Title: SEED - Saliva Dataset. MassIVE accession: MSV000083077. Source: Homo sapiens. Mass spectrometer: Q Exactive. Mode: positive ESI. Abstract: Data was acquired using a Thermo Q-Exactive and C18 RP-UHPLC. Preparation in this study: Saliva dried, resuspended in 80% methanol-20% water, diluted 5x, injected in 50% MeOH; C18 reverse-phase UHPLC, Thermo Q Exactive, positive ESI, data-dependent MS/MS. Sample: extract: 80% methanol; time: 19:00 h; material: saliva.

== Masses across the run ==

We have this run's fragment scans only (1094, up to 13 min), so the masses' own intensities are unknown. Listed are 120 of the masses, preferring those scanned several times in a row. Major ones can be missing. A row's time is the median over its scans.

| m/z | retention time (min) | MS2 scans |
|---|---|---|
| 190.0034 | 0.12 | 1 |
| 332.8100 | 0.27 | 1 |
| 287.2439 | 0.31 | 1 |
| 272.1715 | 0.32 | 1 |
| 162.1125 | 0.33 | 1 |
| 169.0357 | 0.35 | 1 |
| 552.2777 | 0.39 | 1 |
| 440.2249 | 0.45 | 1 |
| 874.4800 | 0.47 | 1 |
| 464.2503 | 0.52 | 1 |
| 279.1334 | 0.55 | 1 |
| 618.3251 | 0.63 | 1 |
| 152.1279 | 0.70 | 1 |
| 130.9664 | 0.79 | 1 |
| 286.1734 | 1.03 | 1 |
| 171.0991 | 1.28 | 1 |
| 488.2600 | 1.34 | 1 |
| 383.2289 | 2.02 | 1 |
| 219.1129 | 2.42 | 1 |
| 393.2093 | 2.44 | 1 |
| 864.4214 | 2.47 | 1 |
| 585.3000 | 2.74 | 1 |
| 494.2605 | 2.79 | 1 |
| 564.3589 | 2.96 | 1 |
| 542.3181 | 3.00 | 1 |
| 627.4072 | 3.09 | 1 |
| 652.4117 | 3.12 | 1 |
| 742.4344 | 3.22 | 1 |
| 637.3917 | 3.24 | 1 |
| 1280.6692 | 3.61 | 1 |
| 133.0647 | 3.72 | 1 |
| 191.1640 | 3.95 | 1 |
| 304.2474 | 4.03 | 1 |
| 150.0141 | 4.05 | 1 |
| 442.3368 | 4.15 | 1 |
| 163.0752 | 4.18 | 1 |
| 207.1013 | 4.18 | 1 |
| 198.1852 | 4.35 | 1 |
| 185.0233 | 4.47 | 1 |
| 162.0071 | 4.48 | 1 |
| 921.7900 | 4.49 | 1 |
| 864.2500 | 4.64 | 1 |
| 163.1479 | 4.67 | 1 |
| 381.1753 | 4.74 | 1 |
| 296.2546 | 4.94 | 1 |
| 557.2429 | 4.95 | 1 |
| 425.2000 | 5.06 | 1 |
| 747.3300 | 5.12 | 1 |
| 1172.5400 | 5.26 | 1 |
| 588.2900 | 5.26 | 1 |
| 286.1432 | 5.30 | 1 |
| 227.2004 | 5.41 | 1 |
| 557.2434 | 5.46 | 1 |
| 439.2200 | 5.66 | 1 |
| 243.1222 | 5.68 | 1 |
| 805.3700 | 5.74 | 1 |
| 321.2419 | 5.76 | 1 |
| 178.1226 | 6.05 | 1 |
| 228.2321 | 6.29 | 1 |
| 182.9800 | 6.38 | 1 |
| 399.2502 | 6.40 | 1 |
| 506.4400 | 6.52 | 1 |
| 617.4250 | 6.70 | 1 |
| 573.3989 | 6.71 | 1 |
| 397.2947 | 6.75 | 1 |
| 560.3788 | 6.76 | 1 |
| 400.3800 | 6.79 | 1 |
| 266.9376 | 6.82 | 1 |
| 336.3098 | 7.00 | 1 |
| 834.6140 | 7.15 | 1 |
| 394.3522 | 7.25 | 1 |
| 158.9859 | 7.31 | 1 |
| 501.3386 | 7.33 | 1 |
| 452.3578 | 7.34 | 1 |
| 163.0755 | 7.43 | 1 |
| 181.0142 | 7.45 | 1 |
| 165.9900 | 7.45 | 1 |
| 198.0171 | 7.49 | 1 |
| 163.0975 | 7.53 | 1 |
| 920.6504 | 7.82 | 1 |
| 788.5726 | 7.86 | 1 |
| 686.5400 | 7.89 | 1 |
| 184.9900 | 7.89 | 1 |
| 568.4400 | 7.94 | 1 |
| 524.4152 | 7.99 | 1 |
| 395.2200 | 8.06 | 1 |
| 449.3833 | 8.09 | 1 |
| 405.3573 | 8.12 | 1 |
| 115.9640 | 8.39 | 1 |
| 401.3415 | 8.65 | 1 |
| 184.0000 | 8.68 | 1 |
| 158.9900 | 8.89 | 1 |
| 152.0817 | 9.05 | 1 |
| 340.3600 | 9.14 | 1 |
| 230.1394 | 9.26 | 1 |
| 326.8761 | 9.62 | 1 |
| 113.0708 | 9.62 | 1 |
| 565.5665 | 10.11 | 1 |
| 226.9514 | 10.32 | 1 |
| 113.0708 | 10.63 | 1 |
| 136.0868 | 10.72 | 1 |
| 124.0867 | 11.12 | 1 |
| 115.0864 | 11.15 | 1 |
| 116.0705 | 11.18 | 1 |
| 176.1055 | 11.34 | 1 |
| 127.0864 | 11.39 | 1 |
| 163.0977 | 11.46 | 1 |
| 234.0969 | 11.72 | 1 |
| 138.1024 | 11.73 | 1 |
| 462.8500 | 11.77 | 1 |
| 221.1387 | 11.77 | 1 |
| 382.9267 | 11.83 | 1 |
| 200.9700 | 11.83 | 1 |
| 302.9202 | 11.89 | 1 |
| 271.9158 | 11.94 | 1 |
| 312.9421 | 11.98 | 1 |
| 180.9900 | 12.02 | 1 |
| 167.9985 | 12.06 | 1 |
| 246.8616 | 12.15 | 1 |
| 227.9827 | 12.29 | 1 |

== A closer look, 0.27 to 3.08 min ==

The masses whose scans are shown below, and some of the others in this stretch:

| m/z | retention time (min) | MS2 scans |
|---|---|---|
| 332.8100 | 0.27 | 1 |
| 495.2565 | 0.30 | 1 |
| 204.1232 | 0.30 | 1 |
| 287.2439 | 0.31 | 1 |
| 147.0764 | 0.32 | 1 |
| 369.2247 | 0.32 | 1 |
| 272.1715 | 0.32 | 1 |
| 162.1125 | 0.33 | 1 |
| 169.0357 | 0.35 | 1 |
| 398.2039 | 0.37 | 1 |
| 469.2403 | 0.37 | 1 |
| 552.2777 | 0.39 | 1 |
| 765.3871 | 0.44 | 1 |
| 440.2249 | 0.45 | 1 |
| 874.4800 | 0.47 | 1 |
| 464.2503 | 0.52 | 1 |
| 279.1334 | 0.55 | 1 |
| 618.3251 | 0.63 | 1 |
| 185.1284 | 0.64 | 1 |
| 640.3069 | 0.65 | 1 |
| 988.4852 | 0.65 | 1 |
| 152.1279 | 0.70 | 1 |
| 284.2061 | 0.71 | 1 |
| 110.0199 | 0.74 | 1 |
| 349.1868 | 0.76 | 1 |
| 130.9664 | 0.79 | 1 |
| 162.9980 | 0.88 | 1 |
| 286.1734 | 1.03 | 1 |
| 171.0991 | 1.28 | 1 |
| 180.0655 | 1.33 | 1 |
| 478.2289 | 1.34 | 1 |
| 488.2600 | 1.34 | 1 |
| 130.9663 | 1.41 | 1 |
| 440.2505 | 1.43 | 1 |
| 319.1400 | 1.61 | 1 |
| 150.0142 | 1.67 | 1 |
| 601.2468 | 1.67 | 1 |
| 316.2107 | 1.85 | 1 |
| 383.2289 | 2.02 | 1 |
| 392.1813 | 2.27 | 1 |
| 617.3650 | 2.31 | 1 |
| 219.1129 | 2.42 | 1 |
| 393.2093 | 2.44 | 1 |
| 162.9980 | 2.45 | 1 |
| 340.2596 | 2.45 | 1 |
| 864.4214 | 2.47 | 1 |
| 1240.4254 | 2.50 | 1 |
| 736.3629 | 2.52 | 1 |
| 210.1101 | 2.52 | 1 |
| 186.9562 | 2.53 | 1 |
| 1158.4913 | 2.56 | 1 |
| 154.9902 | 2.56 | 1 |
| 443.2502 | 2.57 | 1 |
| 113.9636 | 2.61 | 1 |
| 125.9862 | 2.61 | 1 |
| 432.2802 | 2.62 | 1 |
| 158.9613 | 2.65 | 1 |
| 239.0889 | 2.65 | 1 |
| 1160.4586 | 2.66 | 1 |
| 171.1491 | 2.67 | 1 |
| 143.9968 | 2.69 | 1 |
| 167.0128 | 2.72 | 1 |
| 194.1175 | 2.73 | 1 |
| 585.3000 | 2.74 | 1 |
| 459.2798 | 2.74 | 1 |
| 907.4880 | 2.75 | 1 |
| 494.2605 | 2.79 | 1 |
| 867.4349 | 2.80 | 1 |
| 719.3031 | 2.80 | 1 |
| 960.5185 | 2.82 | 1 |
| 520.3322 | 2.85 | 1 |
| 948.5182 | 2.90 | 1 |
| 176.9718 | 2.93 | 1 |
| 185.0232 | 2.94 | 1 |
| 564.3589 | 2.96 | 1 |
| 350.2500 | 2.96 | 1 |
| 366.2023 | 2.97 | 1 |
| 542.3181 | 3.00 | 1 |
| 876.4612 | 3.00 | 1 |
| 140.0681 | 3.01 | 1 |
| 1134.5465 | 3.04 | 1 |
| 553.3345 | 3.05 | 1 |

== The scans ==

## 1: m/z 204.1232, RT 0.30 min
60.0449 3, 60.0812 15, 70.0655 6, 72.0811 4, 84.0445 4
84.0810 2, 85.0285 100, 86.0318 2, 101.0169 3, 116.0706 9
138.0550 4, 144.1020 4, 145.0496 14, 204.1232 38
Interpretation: Ion formula C9H18NO4+; adduct and structure open.
Assigned peaks:
- 60.0812: C3H10N+
- 70.0655: C4H8N+
- 72.0811: C4H10N+
- 85.0285: C4H5O2+
- 116.0706: C5H10NO2+ loss of C4H8O2
- 138.0550: C7H8NO2+
- 144.1020: C7H14NO2+ loss of C2H4O2
- 145.0496: C6H9O4+ loss of C3H9N
- 204.1232: C9H18NO4+ (precursor)

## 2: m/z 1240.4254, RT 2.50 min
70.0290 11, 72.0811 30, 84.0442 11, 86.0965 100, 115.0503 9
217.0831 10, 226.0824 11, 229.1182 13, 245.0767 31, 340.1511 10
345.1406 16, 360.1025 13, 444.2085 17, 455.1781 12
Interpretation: Small ions: 115.0503 C4H7N2O2+, 86.0965 C5H12N+, 84.0442 C4H6NO+, 72.0811 C4H10N+, 70.0290 C3H4NO+. No formula scored well. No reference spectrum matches.

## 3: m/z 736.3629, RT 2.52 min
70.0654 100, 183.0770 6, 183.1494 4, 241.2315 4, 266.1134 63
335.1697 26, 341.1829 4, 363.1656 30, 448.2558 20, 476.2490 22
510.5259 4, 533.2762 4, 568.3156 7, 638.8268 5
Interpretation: Ion C32H50N9O11+, likely [M+H]+ of C32H49N9O11; structure open. Likely class: Polypeptides.
Assigned peaks:
- 70.0654: C4H8N+
- 183.0770: C8H11N2O3+
- 183.1494: C10H19N2O+
- 266.1134: C12H16N3O4+
- 335.1697: C15H27O8+
- 568.3156: C31H38N9O2+

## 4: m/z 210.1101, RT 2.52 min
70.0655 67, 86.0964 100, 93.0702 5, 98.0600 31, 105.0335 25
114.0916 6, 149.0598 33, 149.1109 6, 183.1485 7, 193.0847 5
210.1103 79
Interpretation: Small ions: 114.0916 C6H12NO+, 98.0600 C5H8NO+, 86.0964 C5H12N+, 70.0655 C4H8N+. Tentative formulas, best first: C9H17NNaO3+ 0.15. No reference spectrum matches.

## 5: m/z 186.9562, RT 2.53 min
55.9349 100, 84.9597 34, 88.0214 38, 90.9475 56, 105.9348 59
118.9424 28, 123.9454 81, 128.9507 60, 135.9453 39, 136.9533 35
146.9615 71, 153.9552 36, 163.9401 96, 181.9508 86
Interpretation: Reads as inorganic or metal-containing ion.

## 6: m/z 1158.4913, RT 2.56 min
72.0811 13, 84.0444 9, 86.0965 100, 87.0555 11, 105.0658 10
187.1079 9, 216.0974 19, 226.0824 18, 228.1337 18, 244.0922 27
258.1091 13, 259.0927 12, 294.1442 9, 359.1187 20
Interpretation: Small ions: 105.0658 C3H9N2O2+, 87.0555 C3H7N2O+, 86.0965 C5H12N+, 84.0444 C4H6NO+, 72.0811 C4H10N+. No formula scored well. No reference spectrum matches.

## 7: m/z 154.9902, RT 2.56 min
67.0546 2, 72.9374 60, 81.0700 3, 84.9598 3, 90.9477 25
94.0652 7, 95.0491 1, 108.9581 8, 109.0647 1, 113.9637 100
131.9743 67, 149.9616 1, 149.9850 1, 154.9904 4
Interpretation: Reads as inorganic or metal-containing ion.

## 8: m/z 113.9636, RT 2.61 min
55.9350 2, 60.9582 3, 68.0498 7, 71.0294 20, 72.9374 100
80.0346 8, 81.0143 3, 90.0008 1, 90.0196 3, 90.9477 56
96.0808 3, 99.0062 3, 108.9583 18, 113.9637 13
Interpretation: Reads as iron adduct ion (FeC2H4NO+).

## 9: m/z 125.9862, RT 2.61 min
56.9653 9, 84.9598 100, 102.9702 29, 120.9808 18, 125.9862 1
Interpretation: Reads as calcium adduct ion (CaC3H4NO2+).

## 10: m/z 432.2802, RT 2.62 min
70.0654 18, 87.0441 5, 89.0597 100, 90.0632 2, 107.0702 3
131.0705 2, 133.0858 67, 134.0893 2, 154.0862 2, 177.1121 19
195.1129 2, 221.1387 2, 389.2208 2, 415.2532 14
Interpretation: [M+NH4]+ of C18H38O10, probably Nonaethylene glycol, OCCOCCOCCOCCOCCOCCOCCOCCOCCO. Likely class: Organooxygen compounds.
Candidates for C18H38O10 [M+NH4]+, with the chance of each:
- 87% Nonaethylene glycol, OCCOCCOCCOCCOCCOCCOCCOCCOCCO
- 13% something else
Assigned peaks:
- 87.0441: C4H7O2+
- 89.0597: C4H9O2+ from *CCOCCO
- 133.0858: C6H13O3+ from *CCOCCOCCO
- 177.1121: C8H17O4+ from *CCOCCOCCOCCO
- 415.2532: C18H39O10+ loss of NH3

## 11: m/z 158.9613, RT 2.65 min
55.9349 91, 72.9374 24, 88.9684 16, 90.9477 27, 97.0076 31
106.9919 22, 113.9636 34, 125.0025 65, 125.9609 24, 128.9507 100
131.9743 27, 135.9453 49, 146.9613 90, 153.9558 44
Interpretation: Reads as salt cluster ion.

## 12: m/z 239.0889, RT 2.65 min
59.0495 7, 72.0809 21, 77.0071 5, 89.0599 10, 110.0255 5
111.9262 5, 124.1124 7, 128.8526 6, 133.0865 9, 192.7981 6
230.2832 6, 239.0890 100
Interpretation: Small ions: 133.0865 C6H13O3+, 89.0599 C4H9O2+, 72.0809 C4H10N+, 59.0495 C3H7O+. No formula scored well. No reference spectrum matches.

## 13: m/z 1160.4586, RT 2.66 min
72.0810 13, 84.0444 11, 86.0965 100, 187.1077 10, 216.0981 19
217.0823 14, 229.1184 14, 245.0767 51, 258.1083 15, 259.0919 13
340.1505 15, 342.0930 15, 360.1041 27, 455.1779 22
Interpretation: Small ions: 86.0965 C5H12N+, 84.0444 C4H6NO+, 72.0810 C4H10N+. No formula scored well. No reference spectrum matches.

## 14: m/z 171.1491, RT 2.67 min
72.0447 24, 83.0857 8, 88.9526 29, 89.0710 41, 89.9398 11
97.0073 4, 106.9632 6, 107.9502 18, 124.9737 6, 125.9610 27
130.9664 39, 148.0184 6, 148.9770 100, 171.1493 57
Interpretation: Tentative composition C9H19N2O+. Much of the strong signal is not assigned to this ion.

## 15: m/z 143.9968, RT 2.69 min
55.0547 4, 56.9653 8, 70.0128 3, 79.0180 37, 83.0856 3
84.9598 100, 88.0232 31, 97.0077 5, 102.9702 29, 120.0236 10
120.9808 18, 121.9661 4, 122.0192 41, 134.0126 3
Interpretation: Reads as inorganic or metal-containing ion. A better scan would help confirm this.

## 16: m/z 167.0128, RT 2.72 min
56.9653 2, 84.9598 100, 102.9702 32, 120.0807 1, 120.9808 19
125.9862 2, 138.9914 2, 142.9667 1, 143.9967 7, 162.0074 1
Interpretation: Reads as inorganic or metal-containing ion.

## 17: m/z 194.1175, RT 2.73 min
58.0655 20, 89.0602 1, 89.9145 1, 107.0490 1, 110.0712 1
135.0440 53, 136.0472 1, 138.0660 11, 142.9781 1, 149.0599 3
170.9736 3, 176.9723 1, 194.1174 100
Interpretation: Tentatively (4-carboxyphenyl)methyl-trimethylazanium, C[N+](C)(C)Cc1ccc(C(=O)O)cc1 (C11H16NO2, [M]+).
Candidates for C11H16NO2 [M]+, with the chance of each:
- 56% (4-carboxyphenyl)methyl-trimethylazanium, C[N+](C)(C)Cc1ccc(C(=O)O)cc1
- 6% (3-carboxyphenyl)methyl-trimethylazanium, C[N+](C)(C)Cc1cccc(C(=O)O)c1
- 38% something else
Assigned peaks:
- 58.0655: C3H8N+
- 135.0440: C8H7O2+ loss of C3H9N
- 149.0599: C9H9O2+ loss of C2H7N
- 194.1174: C11H16NO2+ (precursor)

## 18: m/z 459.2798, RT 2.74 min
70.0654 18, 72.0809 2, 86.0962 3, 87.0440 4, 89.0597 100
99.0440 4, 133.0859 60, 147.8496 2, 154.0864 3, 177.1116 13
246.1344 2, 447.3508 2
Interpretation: Small ions: 133.0859 C6H13O3+, 89.0597 C4H9O2+, 70.0654 C4H8N+. No formula scored well. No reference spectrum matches.

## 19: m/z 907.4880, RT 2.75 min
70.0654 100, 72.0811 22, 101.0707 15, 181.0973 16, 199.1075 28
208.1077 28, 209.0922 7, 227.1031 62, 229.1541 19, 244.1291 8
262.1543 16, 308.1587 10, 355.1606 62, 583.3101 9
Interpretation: Ion C41H67N10O13+, likely [M+H]+ of C41H66N10O13; structure open.
Assigned peaks:
- 70.0654: C4H8N+
- 72.0811: C4H10N+
- 101.0707: C4H9N2O+
- 181.0973: C9H13N2O2+
- 199.1075: C9H15N2O3+
- 208.1077: C10H14N3O2+
- 209.0922: C10H13N2O3+
- 229.1541: C11H21N2O3+
- 244.1291: C10H18N3O4+
- 262.1543: C14H20N3O2+
- 308.1587: C11H18N9O2+

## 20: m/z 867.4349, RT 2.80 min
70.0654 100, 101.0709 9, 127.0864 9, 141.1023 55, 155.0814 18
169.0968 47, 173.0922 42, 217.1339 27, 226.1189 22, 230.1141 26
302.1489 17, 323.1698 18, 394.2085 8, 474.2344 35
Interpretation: Ion C41H59N10O11+, likely [M+H]+ of C41H58N10O11; structure open. Likely class: Polypeptides.
Assigned peaks:
- 70.0654: C4H8N+
- 101.0709: C4H9N2O+
- 127.0864: C6H11N2O+
- 141.1023: C7H13N2O+
- 155.0814: C7H11N2O2+
- 169.0968: C8H13N2O2+
- 173.0922: C7H13N2O3+
- 217.1339: C13H17N2O+
- 226.1189: C10H16N3O3+

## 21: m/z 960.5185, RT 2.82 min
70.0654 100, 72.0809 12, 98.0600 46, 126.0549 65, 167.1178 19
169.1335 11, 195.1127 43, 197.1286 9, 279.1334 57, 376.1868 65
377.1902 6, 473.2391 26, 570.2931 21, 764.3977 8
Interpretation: Tentative composition C49H70N9O11+.
Assigned peaks:
- 70.0654: C4H8N+
- 72.0809: C4H10N+
- 98.0600: C5H8NO+
- 126.0549: C6H8NO2+
- 167.1178: C9H15N2O+
- 169.1335: C9H17N2O+
- 195.1127: C10H15N2O2+
- 197.1286: C10H17N2O2+
- 279.1334: C14H19N2O4+

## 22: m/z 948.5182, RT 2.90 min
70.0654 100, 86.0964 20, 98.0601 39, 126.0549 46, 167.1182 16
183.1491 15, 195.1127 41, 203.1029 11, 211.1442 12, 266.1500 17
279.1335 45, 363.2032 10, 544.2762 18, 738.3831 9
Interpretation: Small ions: 167.1182 C9H15N2O+, 126.0549 C6H8NO2+, 98.0601 C5H8NO+, 86.0964 C5H12N+, 70.0654 C4H8N+. No formula scored well. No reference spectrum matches.

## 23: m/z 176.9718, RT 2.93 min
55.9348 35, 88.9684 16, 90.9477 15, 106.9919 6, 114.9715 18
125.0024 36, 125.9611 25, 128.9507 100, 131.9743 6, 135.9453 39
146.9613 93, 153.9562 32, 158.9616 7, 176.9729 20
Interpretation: Reads as inorganic or metal-containing ion.

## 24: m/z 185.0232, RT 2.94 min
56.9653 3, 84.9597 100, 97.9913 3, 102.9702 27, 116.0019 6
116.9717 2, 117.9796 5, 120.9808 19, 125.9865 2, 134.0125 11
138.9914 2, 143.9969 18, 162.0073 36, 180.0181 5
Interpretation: Reads as calcium adduct ion (CaC5H9N2O3+).

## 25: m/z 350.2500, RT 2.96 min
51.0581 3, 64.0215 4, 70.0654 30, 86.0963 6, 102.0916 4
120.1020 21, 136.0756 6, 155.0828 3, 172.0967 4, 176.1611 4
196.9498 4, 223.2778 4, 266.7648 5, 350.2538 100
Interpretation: Small ions: 136.0756 C8H10NO+, 120.1020 C5H14NO2+, 102.0916 C5H12NO+, 86.0963 C5H12N+, 70.0654 C4H8N+. No formula scored well. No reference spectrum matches.

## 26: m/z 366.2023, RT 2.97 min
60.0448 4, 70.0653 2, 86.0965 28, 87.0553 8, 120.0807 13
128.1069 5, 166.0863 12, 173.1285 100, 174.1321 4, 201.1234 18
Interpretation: [M+H]+ of C18H27N3O5; a weak lead is Ser-Leu-Phe, CC(C)CC(NC(=O)C(N)CO)C(=O)NC(Cc1ccccc1)C(=O)O or something close to it. Likely class: Polypeptides.
Candidates for C18H27N3O5 [M+H]+, with the chance of each:
- 26% Ser-Leu-Phe, CC(C)CC(NC(=O)C(N)CO)C(=O)NC(Cc1ccccc1)C(=O)O
- 7% Ser-Ile-Phe, CCC(C)C(NC(=O)C(N)CO)C(=O)NC(Cc1ccccc1)C(=O)O
- 67% something else
Assigned peaks:
- 60.0448: C2H6NO+
- 86.0965: C5H12N+
- 87.0553: C3H7N2O+
- 120.0807: C8H10N+
- 128.1069: C7H14NO+
- 166.0863: C9H12NO2+
- 173.1285: C8H17N2O2+
- 201.1234: C9H17N2O3+

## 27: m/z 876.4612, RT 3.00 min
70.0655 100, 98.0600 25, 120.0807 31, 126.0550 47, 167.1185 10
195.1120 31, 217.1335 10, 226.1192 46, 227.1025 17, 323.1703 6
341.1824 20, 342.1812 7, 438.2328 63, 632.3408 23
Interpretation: Tentative composition C44H62N9O10+.
Assigned peaks:
- 70.0655: C4H8N+
- 98.0600: C5H8NO+
- 120.0807: C8H10N+
- 126.0550: C6H8NO2+
- 167.1185: C9H15N2O+
- 195.1120: C10H15N2O2+
- 217.1335: C13H17N2O+
- 226.1192: C10H16N3O3+
- 227.1025: C10H15N2O4+
- 342.1812: C19H24N3O3+
- 438.2328: C19H36NO10+

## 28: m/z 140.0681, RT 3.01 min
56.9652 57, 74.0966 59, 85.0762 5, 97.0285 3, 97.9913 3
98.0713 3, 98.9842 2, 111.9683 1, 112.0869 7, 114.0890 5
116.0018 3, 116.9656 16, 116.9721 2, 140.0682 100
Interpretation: Small ions: 98.0713 C4H8N3+. No formula scored well. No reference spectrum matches.

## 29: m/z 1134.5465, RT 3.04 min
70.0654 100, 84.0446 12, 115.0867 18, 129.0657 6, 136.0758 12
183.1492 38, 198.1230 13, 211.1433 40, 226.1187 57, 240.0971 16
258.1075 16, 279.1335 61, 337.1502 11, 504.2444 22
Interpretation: Tentative composition C54H76N11O16+.
Assigned peaks:
- 70.0654: C4H8N+
- 84.0446: C4H6NO+
- 115.0867: C5H11N2O+
- 129.0657: C5H9N2O2+
- 136.0758: C8H10NO+
- 183.1492: C10H19N2O+
- 198.1230: C9H16N3O2+
- 211.1433: C11H19N2O2+
- 226.1187: C10H16N3O3+
- 240.0971: C10H14N3O4+
- 279.1335: C14H19N2O4+

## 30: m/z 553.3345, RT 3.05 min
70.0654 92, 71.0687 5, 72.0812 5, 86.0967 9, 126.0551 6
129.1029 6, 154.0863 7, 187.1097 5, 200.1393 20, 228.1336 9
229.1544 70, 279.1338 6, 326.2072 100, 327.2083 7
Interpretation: [M+H]+ of C26H44N6O7; a weak lead is CCC(C)C(NC(=O)C(N)CC(N)=O)C(=O)N1CCCC1C(=O)N1CCCC1C(=O)NC(CC(C)C)C(=O)O or something close to it. Likely class: Polypeptides.
Assigned peaks:
- 70.0654: C4H8N+
- 72.0812: C4H10N+
- 86.0967: C5H12N+
- 126.0551: C6H8NO2+
- 129.1029: C6H13N2O+
- 154.0863: C8H12NO2+
- 200.1393: C9H18N3O2+
- 228.1336: C10H18N3O3+
- 229.1544: C11H21N2O3+
- 279.1338: C14H19N2O4+
- 326.2072: C16H28N3O4+

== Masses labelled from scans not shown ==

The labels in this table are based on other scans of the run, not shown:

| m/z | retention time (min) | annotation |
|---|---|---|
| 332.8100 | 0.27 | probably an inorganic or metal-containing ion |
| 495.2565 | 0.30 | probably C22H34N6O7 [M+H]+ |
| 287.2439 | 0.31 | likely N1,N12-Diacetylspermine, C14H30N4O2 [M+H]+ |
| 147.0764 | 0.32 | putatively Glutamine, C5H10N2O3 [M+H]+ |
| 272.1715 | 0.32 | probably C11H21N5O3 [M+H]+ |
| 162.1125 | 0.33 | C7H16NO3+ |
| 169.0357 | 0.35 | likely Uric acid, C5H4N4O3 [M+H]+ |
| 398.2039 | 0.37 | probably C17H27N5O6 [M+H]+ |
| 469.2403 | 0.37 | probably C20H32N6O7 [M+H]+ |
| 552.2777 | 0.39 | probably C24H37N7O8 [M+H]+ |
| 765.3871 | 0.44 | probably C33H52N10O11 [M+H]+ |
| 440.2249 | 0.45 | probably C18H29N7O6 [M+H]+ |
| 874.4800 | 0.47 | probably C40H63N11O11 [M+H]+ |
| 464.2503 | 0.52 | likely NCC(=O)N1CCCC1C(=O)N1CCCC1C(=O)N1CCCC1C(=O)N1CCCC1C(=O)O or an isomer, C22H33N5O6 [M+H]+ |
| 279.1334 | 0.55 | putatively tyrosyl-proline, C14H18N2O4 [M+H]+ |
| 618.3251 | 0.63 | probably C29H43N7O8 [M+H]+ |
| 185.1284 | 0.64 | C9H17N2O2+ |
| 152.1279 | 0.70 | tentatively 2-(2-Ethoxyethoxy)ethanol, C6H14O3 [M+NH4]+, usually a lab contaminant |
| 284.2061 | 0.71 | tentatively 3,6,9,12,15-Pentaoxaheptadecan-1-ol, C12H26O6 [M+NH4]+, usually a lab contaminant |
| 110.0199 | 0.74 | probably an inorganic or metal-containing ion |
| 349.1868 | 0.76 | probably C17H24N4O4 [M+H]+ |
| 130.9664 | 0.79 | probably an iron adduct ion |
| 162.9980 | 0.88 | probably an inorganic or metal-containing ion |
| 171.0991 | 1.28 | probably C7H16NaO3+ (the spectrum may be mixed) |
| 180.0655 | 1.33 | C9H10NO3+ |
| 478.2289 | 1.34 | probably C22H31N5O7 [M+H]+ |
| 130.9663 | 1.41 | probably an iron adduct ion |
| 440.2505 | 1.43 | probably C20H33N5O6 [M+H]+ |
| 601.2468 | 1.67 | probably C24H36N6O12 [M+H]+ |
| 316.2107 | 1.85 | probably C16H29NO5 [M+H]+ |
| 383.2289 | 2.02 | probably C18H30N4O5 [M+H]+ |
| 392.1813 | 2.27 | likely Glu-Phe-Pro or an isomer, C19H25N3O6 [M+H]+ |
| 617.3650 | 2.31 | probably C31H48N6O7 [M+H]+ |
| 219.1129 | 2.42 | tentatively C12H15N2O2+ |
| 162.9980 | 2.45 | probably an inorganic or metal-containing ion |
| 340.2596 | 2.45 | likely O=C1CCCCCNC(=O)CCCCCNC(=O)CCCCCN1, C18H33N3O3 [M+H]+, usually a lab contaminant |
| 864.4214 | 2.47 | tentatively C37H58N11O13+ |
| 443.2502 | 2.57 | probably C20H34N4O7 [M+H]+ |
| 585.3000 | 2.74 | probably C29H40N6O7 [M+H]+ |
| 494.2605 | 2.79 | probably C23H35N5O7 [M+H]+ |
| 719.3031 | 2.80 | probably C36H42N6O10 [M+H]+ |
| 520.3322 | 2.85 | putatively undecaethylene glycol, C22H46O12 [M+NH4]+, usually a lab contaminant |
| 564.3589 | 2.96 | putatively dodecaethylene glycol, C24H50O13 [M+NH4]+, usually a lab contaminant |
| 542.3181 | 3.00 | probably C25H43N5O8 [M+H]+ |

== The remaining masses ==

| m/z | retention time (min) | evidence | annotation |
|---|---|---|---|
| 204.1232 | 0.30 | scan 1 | C9H18NO4+ |
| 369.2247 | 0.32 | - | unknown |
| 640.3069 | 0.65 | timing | probably [M+Na]+ of the molecule that gives 618.3251 (C29H43N7O8) |
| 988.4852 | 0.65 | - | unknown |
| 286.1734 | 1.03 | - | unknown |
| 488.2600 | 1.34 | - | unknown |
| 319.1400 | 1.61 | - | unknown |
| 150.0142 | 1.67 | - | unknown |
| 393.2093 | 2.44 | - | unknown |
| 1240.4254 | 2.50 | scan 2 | unknown |
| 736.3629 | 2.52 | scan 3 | probably C32H49N9O11 [M+H]+ |
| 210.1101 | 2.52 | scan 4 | unknown |
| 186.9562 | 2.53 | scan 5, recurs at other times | probably an inorganic or metal-containing ion (perhaps background, or a peak's tail) |
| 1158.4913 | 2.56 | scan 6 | unknown |
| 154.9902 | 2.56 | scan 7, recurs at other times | probably an inorganic or metal-containing ion (perhaps background, or a peak's tail) |
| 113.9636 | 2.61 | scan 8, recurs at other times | probably an iron adduct ion (perhaps background, or a peak's tail) |
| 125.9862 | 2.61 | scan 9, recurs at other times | probably a calcium adduct ion (perhaps background, or a peak's tail) |
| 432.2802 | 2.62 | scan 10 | likely Nonaethylene glycol, C18H38O10 [M+NH4]+, usually a lab contaminant |
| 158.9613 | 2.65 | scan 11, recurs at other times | probably a salt cluster ion (perhaps background, or a peak's tail) |
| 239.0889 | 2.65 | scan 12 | unknown |
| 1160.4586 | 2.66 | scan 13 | unknown |
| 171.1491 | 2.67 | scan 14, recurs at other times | tentatively C9H19N2O+ (the spectrum may be mixed) (perhaps background, or a peak's tail) |
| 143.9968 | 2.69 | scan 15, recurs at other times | probably an inorganic or metal-containing ion (perhaps background, or a peak's tail) |
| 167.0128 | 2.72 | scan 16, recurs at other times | probably an inorganic or metal-containing ion (perhaps background, or a peak's tail) |
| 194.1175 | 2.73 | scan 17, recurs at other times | tentatively (4-carboxyphenyl)methyl-trimethylazanium, C11H16NO2 [M]+, usually a lab contaminant (perhaps background, or a peak's tail) |
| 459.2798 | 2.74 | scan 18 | unknown |
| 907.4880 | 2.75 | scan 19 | probably C41H66N10O13 [M+H]+ |
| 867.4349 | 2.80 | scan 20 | probably C41H58N10O11 [M+H]+ |
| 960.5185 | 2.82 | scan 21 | tentatively C49H70N9O11+ |
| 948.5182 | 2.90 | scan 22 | unknown |
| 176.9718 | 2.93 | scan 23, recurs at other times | probably an inorganic or metal-containing ion (perhaps background, or a peak's tail) |
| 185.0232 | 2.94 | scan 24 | probably a calcium adduct ion |
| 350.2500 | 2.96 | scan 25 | unknown |
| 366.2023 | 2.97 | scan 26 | tentatively Ser-Leu-Phe or an isomer, C18H27N3O5 [M+H]+ |
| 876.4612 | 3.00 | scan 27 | tentatively C44H62N9O10+ |
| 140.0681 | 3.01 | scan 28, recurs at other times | unknown (perhaps background, or a peak's tail) |
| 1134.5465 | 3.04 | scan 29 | tentatively C54H76N11O16+ |
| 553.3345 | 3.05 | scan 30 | tentatively CCC(C)C(NC(=O)C(N)CC(N)=O)C(=O)N1CCCC1C(=O)N1CCCC1C(=O)NC(CC(C)C)C(=O)O or an isomer, C26H44N6O7 [M+H]+ |

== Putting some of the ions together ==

- At 0.63 min, 2 masses probably come from one molecule, C29H43N7O8: 618.3251 [M+H]+ and 640.3069 [M+Na]+.